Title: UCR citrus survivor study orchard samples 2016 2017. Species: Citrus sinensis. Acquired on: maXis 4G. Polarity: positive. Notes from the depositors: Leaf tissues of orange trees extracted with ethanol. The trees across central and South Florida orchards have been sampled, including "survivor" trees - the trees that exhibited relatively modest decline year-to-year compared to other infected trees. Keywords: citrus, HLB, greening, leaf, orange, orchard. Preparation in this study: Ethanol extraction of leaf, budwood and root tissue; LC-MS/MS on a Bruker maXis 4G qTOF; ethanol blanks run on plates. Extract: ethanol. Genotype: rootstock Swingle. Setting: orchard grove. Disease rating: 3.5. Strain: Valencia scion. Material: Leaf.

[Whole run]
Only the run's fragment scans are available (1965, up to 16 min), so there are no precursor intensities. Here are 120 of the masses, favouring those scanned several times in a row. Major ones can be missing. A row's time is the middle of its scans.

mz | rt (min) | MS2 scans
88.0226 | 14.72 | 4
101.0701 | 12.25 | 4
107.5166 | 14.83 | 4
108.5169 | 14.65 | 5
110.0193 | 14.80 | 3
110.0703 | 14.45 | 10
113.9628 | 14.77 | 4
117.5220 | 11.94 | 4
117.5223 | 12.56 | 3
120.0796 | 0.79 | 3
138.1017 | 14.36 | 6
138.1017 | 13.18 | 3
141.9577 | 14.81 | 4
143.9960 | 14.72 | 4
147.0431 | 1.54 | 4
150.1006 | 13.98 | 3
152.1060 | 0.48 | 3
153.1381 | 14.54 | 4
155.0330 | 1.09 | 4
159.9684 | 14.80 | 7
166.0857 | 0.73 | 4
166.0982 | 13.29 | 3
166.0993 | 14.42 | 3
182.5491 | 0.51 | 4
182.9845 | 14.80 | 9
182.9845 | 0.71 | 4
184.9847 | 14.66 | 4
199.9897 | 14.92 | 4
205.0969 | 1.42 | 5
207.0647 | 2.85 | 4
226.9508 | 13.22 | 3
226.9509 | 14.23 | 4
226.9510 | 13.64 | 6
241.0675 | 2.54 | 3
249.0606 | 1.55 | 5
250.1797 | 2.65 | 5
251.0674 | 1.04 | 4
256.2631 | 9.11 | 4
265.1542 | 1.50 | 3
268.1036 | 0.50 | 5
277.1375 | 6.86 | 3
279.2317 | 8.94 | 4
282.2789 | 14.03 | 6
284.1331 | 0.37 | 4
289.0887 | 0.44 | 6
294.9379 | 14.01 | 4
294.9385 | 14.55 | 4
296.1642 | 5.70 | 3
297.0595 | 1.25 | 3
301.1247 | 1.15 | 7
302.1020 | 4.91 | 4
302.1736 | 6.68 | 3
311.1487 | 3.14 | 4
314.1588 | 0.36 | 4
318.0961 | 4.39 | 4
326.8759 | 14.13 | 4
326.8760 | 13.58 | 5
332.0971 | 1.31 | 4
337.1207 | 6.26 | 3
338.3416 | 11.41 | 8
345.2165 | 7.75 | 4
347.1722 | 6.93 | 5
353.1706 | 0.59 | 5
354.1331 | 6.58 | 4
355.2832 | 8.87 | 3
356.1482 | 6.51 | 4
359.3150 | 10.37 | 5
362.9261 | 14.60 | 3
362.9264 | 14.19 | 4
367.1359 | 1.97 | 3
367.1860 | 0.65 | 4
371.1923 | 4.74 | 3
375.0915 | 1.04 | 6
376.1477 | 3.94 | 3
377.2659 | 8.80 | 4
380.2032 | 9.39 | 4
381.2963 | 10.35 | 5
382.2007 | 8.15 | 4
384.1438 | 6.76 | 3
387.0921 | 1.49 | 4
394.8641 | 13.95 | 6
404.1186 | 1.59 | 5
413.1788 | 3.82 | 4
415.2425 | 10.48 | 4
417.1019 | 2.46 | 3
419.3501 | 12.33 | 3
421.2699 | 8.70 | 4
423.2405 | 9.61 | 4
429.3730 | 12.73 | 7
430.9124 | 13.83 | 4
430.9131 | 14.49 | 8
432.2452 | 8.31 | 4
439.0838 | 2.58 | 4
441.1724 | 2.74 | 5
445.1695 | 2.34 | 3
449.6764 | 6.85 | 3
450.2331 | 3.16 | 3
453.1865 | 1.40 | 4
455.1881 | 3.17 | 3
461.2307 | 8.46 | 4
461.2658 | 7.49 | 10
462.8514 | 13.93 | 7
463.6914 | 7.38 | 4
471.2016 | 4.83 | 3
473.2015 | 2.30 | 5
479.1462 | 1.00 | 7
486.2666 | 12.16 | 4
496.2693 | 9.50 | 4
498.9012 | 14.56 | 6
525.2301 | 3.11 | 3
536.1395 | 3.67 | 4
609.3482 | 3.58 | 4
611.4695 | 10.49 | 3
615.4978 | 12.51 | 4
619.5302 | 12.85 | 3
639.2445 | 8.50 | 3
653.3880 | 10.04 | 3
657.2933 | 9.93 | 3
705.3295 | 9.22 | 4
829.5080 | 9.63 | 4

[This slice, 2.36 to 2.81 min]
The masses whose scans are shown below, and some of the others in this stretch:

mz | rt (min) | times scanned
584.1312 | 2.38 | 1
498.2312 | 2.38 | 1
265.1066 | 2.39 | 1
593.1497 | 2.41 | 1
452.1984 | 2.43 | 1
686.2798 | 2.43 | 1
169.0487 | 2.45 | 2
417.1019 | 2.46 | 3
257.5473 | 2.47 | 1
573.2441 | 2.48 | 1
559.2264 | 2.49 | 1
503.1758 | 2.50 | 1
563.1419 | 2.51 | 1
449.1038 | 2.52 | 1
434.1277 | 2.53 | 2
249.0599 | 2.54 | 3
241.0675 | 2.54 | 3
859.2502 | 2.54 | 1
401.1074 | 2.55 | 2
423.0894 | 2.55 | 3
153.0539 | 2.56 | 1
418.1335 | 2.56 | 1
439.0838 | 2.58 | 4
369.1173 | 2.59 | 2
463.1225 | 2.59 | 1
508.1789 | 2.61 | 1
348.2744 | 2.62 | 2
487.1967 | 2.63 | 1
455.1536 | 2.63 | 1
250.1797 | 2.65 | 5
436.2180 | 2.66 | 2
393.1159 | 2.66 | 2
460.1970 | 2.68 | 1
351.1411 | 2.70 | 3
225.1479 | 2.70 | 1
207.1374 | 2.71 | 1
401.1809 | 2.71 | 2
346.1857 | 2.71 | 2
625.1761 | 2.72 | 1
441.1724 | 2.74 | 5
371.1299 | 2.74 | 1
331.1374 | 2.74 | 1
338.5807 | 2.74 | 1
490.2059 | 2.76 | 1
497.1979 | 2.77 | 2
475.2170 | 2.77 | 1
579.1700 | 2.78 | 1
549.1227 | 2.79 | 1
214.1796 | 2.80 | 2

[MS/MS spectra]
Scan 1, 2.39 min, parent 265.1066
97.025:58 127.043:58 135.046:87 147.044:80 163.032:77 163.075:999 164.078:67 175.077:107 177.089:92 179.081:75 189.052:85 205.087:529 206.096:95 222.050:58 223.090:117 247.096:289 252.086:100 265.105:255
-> C14H17O5+; most likely C14H16O5 as [M+H]+. No structure assigned. Confidence 0.72.
Annotated peaks:
  147.044 C9H7O2+
  163.075 C10H11O2+
  205.087 C12H13O3+ (loss of C2H4O2)
  247.096 C14H15O4+ (loss of H2O)
  265.105 C14H17O5+ (precursor)

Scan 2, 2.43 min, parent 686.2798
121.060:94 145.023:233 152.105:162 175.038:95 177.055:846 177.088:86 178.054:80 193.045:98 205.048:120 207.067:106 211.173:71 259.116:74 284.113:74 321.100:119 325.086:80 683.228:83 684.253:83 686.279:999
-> Best ion formula, uncertain: C35H44NO13+. This scan alone may not settle the call. Confidence 0.81.
Annotated peaks:
  175.038 C10H7O3+
  177.055 C10H9O3+
  205.048 C11H9O4+
  259.116 C12H19O6+
  284.113 C13H18NO6+
  325.086 C22H13O3+
  686.279 C35H44NO13+ (precursor)

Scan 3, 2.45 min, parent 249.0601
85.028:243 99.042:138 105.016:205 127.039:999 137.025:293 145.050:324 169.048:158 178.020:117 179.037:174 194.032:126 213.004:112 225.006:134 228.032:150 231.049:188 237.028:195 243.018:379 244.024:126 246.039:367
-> Best ion formula, uncertain: C9H13O8+.

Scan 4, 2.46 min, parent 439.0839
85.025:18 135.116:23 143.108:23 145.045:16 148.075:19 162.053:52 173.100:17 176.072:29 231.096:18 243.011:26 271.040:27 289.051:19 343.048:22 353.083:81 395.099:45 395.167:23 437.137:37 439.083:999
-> Composition C17H20NaO12+; not identified further. This scan alone may not settle the call.

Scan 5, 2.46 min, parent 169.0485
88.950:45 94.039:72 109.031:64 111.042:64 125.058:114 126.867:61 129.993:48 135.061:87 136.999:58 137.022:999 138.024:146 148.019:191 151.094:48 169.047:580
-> Mass differences fit CH4O to 137.022, CO2 to 125.058. Formula candidates: C8H9O4+, score 0.32.

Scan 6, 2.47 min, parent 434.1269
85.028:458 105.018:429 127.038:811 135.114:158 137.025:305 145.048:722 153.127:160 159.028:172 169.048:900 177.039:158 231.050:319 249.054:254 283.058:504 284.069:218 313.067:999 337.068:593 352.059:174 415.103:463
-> Composition C17H24NO12+; not identified further. Confidence 1.00.
Annotated peaks:
  85.028 C4H5O2+
  105.018 C3H5O4+
  127.038 C6H7O3+
  145.048 C6H9O4+
  153.127 C10H17O+
  159.028 C6H7O5+
  169.048 C8H9O4+
  177.039 C6H9O6+
  231.050 C9H11O7+
  283.058 C16H11O5+

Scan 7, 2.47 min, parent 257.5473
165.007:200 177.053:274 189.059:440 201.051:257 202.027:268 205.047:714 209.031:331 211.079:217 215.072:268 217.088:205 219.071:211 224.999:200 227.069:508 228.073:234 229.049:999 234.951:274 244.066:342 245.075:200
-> Not annotated.

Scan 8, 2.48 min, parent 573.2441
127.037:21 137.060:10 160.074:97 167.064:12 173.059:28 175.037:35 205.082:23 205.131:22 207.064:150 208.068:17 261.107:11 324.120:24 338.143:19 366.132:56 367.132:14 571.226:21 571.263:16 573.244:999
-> C29H37N2O10+; most likely C29H36N2O10 as [M+H]+. No structure assigned. Confidence 0.70.
Annotated peaks:
  137.060 C8H9O2+
  160.074 C10H10NO+
  173.059 C11H9O2+
  175.037 C10H7O3+
  205.082 C7H13N2O5+
  207.064 C11H11O4+
  261.107 C10H17N2O6+
  338.143 C13H24NO9+
  366.132 C21H20NO5+
  367.132 C13H23N2O10+
  573.244 C29H37N2O10+ (precursor)

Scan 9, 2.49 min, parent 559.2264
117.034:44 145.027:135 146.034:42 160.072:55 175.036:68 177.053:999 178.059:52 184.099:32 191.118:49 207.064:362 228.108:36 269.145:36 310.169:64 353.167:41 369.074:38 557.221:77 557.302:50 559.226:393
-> Best ion formula, uncertain: C28H35N2O10+. Confidence 0.54.
Annotated peaks:
  117.034 C8H5O+
  145.027 C9H5O2+
  175.036 C5H7N2O5+
  177.053 C10H9O3+
  191.118 C11H15N2O+
  207.064 C11H11O4+
  559.226 C28H35N2O10+ (precursor)

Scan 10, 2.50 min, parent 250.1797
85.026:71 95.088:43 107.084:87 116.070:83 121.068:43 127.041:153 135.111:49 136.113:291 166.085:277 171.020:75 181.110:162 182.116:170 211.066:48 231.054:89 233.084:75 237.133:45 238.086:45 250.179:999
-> Best ion formula, uncertain: C15H24NO2+.

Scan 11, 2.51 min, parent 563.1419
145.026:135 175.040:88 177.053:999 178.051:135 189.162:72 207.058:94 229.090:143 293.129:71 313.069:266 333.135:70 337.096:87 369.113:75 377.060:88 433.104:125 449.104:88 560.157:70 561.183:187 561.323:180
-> C26H27O14+; most likely C26H26O14 as [M+H]+. No structure assigned. This scan alone may not settle the call. Confidence 0.82.
Annotated peaks:
  177.053 C10H9O3+
  189.162 C14H21+
  229.090 C7H17O8+
  313.069 C17H13O6+
  333.135 C18H21O6+
  369.113 C24H17O4+
  449.104 C21H21O11+
Chance of each structure for C26H26O14 [M+H]+:
  COc1cc(C=CC(=O)C(O)(C(=O)O)C(O)(C(=O)O)C(=O)C=Cc2cc(OC)c(O)c(OC)c2)cc(OC)c1O: 0.08
  COc1cc(C=CC(=O)OC(C(=O)O)C(OC(=O)C=Cc2cc(OC)c(O)c(OC)c2)C(=O)O)cc(OC)c1O (in silico): 0.07
  none of these: 0.85

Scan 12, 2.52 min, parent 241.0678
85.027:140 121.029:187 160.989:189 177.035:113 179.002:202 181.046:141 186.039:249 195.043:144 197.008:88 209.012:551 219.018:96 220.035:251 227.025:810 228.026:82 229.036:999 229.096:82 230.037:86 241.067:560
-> Best ion formula, uncertain: C9H14NaO6+. This scan alone may not settle the call. Much of the strong signal is not assigned to this ion.

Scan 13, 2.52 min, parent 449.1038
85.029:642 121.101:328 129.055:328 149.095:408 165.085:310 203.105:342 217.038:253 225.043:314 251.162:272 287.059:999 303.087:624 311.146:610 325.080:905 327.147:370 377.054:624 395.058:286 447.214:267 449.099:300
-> Low-mass fragments fit 121.101 C9H13+, 85.029 C4H5O2+.

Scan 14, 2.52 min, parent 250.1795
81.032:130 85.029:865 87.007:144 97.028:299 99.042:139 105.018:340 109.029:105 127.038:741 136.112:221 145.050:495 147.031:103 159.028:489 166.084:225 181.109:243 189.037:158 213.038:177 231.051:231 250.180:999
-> Low-mass fragments fit 136.112 C9H14N+, 85.029 C4H5O2+.

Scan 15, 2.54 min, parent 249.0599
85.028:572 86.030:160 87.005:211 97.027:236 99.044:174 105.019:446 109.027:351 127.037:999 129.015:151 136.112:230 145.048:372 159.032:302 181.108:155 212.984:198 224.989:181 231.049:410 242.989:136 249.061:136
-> Best ion formula, uncertain: C9H13O8+. Confidence 0.80.
Annotated peaks:
  85.028 C4H5O2+
  97.027 C5H5O2+
  99.044 C5H7O2+
  105.019 C3H5O4+
  127.037 C6H7O3+
  145.048 C6H9O4+
  231.049 C9H11O7+ (loss of H2O)
  249.061 C9H13O8+ (precursor)

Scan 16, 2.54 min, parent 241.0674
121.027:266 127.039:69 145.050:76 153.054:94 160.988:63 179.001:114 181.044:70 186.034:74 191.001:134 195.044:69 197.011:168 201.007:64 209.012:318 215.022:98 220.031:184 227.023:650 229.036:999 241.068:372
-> Best ion formula, uncertain: C9H14NaO6+. This scan alone may not settle the call. Much of the strong signal is not assigned to this ion.

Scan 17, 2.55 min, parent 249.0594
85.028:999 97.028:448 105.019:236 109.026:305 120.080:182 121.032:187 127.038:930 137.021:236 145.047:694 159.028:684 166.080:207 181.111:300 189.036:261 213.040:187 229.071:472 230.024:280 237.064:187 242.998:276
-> No confident match or formula.

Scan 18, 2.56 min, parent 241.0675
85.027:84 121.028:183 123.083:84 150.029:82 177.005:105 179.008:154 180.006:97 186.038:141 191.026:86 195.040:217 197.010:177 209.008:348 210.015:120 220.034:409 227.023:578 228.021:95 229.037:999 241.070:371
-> Best ion formula, uncertain: C9H14NaO6+. This scan alone may not settle the call. Much of the strong signal is not assigned to this ion.

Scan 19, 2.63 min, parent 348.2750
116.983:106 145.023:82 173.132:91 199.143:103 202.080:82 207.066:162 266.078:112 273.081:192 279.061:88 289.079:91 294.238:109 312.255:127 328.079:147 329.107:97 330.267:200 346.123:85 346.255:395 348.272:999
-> Best ion formula, uncertain: C18H38NO5+. The call may need more than this one scan.

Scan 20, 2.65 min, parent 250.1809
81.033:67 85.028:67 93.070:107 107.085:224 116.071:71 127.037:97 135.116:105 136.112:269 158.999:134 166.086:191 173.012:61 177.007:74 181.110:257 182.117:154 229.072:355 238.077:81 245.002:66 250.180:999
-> C15H24NO2+; most likely C15H23NO2 as [M+H]+. No structure assigned. Confidence 0.80.
Annotated peaks:
  81.033 C5H5O+
  85.028 C4H5O2+
  93.070 C7H9+
  107.085 C8H11+
  116.071 C5H10NO2+
  135.116 C10H15+
  136.112 C9H14N+
  166.086 C9H12NO2+ (loss of C6H12)
  182.117 C10H16NO2+ (loss of C5H8)
  250.180 C15H24NO2+ (precursor)

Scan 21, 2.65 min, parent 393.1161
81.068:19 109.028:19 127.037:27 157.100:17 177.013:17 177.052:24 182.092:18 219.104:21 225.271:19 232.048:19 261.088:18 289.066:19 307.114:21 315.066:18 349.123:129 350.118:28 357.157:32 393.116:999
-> Best ion formula, uncertain: C17H22NaO9+. Another ion of the same compound would help confirm this. Confidence 0.69.
Annotated peaks:
  109.028 C6H5O2+
  127.037 C4H8NaO3+
  157.100 C12H13+
  177.052 C8H10NaO3+
  289.066 C13H14NaO6+
  307.114 C14H20NaO6+ (loss of C3H2O3)
  315.066 C11H16NaO9+ (loss of C6H6)
  349.123 C16H22NaO7+ (loss of CO2)
  393.116 C17H22NaO9+ (precursor)

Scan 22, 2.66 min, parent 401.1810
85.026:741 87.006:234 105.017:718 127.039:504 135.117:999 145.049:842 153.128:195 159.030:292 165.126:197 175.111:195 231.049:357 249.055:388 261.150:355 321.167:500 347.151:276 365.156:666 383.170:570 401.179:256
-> C19H29O9+; most likely C19H28O9 as [M+H]+. No structure assigned. Confidence 0.78.
Annotated peaks:
  105.017 C3H5O4+
  127.039 C6H7O3+
  135.117 C10H15+
  145.049 C6H9O4+
  153.128 C10H17O+
  159.030 C6H7O5+
  165.126 C11H17O+
  175.111 C12H15O+
  231.049 C9H11O7+
  261.150 C16H21O3+
  321.167 C18H25O5+ (loss of CH4O4)
  347.151 C19H23O6+ (loss of 3 H2O)
  365.156 C19H25O7+ (loss of 2 H2O)
  383.170 C19H27O8+ (loss of H2O)
  401.179 C19H29O9+ (precursor)

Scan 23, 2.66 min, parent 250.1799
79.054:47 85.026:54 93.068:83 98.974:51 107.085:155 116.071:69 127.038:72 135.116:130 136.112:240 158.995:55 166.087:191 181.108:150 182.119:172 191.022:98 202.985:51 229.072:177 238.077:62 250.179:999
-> C15H24NO2+; most likely C15H23NO2 as [M+H]+. No structure assigned. Confidence 0.81.
Annotated peaks:
  79.054 C6H7+
  93.068 C7H9+
  107.085 C8H11+
  116.071 C5H10NO2+
  135.116 C10H15+
  136.112 C9H14N+
  166.087 C9H12NO2+ (loss of C6H12)
  182.119 C10H16NO2+ (loss of C5H8)
  250.179 C15H24NO2+ (precursor)

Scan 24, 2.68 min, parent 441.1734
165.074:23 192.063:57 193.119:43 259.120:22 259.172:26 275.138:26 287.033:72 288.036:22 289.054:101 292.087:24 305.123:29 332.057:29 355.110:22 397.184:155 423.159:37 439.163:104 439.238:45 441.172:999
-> Best ion formula, uncertain: C19H30NaO10+.

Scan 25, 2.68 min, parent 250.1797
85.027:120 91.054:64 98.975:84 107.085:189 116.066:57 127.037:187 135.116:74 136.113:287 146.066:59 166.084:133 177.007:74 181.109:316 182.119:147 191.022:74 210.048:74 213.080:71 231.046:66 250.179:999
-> Composition C15H24NO2+; not identified further.

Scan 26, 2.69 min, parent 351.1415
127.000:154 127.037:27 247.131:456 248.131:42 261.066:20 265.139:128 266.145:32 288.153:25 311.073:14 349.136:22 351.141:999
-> C16H24NaO7+; most likely C16H24O7 as [M+Na]+. No structure assigned. Confidence 0.85.
Annotated peaks:
  127.000 C3H4NaO4+
  265.139 C13H22NaO4+ (loss of C3H2O3)

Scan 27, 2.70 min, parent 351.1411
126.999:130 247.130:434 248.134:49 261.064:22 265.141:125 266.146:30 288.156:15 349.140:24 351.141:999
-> C16H24NaO7+; most likely C16H24O7 as [M+Na]+. No structure assigned. Confidence 0.87.
Annotated peaks:
  126.999 C3H4NaO4+
  247.130 C13H20NaO3+
  265.141 C13H22NaO4+ (loss of C3H2O3)
  351.141 C16H24NaO7+ (precursor)

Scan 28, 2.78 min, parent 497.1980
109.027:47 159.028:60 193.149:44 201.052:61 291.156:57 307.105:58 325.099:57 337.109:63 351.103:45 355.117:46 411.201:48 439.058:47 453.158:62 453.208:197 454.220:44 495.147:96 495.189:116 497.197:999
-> C22H34NaO11+; most likely C22H34O11 as [M+Na]+. No structure assigned. This scan alone may not settle the call. Confidence 0.73.
Annotated peaks:
  109.027 C4H6NaO2+
  159.028 C6H7O5+
  201.052 C10H10NaO3+
  291.156 C15H24NaO4+
  337.109 C11H22NaO10+
  351.103 C15H20NaO8+
  355.117 C20H19O6+
  453.208 C21H34NaO9+ (loss of CO2)
  497.197 C22H34NaO11+ (precursor)

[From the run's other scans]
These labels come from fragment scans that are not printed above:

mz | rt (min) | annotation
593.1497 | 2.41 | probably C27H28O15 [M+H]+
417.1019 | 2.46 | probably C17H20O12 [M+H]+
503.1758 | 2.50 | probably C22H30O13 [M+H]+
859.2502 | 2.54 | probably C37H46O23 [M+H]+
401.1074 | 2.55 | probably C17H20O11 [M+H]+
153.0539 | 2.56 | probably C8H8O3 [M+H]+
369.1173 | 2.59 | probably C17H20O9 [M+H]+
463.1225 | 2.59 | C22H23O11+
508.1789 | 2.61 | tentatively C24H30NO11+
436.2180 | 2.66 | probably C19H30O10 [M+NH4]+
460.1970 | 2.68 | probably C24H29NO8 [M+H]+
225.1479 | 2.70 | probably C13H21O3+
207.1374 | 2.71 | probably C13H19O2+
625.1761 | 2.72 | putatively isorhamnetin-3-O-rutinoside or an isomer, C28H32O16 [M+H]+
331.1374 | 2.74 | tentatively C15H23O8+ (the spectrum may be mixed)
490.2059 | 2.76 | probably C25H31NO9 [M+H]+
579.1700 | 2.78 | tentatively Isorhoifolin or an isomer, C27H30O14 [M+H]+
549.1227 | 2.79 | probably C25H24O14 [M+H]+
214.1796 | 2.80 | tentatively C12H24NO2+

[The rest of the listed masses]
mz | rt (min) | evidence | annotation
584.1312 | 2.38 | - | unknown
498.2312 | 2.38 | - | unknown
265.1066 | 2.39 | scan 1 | probably C14H16O5 [M+H]+
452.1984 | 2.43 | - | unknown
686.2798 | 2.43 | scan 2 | tentatively C35H44NO13+
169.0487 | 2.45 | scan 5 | unknown
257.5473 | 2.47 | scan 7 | unknown
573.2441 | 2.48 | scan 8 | probably C29H36N2O10 [M+H]+
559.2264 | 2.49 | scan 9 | tentatively C28H35N2O10+
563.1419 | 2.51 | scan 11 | probably C26H26O14 [M+H]+
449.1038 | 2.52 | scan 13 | unknown
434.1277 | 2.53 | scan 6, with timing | probably [M+NH4]+ of the molecule that gives 417.1019 (C17H20O12)
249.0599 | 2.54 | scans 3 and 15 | tentatively C9H13O8+
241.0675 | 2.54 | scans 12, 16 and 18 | tentatively C9H14NaO6+ (the spectrum may be mixed)
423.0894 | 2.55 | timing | probably [M+Na]+ of the molecule that gives 401.1074 (C17H20O11)
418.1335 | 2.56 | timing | probably [M+NH4]+ of the molecule that gives 401.1074 (C17H20O11)
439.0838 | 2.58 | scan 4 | probably C17H20NaO12+
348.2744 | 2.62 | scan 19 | tentatively C18H38NO5+
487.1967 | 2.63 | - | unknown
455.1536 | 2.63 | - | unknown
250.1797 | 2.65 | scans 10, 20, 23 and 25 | probably C15H23NO2 [M+H]+
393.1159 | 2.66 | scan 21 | tentatively C17H22NaO9+
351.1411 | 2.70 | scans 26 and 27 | probably C16H24O7 [M+Na]+
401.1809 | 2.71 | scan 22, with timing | probably [M+H-H2O]+ of the molecule that gives 436.2180 (C19H30O10)
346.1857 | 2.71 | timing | probably [M+NH4]+ of the molecule that gives 351.1411 (C16H24O7)
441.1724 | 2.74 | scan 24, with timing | probably [M+Na]+ of the molecule that gives 436.2180 (C19H30O10)
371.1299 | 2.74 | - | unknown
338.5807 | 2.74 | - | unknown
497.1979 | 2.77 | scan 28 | probably C22H34O11 [M+Na]+
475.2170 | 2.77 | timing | probably [M+H]+ of the molecule that gives 497.1979 (C22H34O11)

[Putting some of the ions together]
- At 2.46 min, 2 masses probably come from one molecule, C17H20O12: 417.1019 [M+H]+ and 434.1277 [M+NH4]+.
- At 2.55 min, 3 masses probably come from one molecule, C17H20O11: 401.1074 [M+H]+, 423.0894 [M+Na]+ and 418.1335 [M+NH4]+.
- At 2.66 min, 3 masses probably come from one molecule, C19H30O10: 436.2180 [M+NH4]+, 441.1724 [M+Na]+ and 401.1809 [M+H-H2O]+.
- At 2.70 min, 2 masses probably come from one molecule, C16H24O7: 351.1411 [M+Na]+ and 346.1857 [M+NH4]+.
- At 2.77 min, 2 masses probably come from one molecule, C22H34O11: 497.1979 [M+Na]+ and 475.2170 [M+H]+.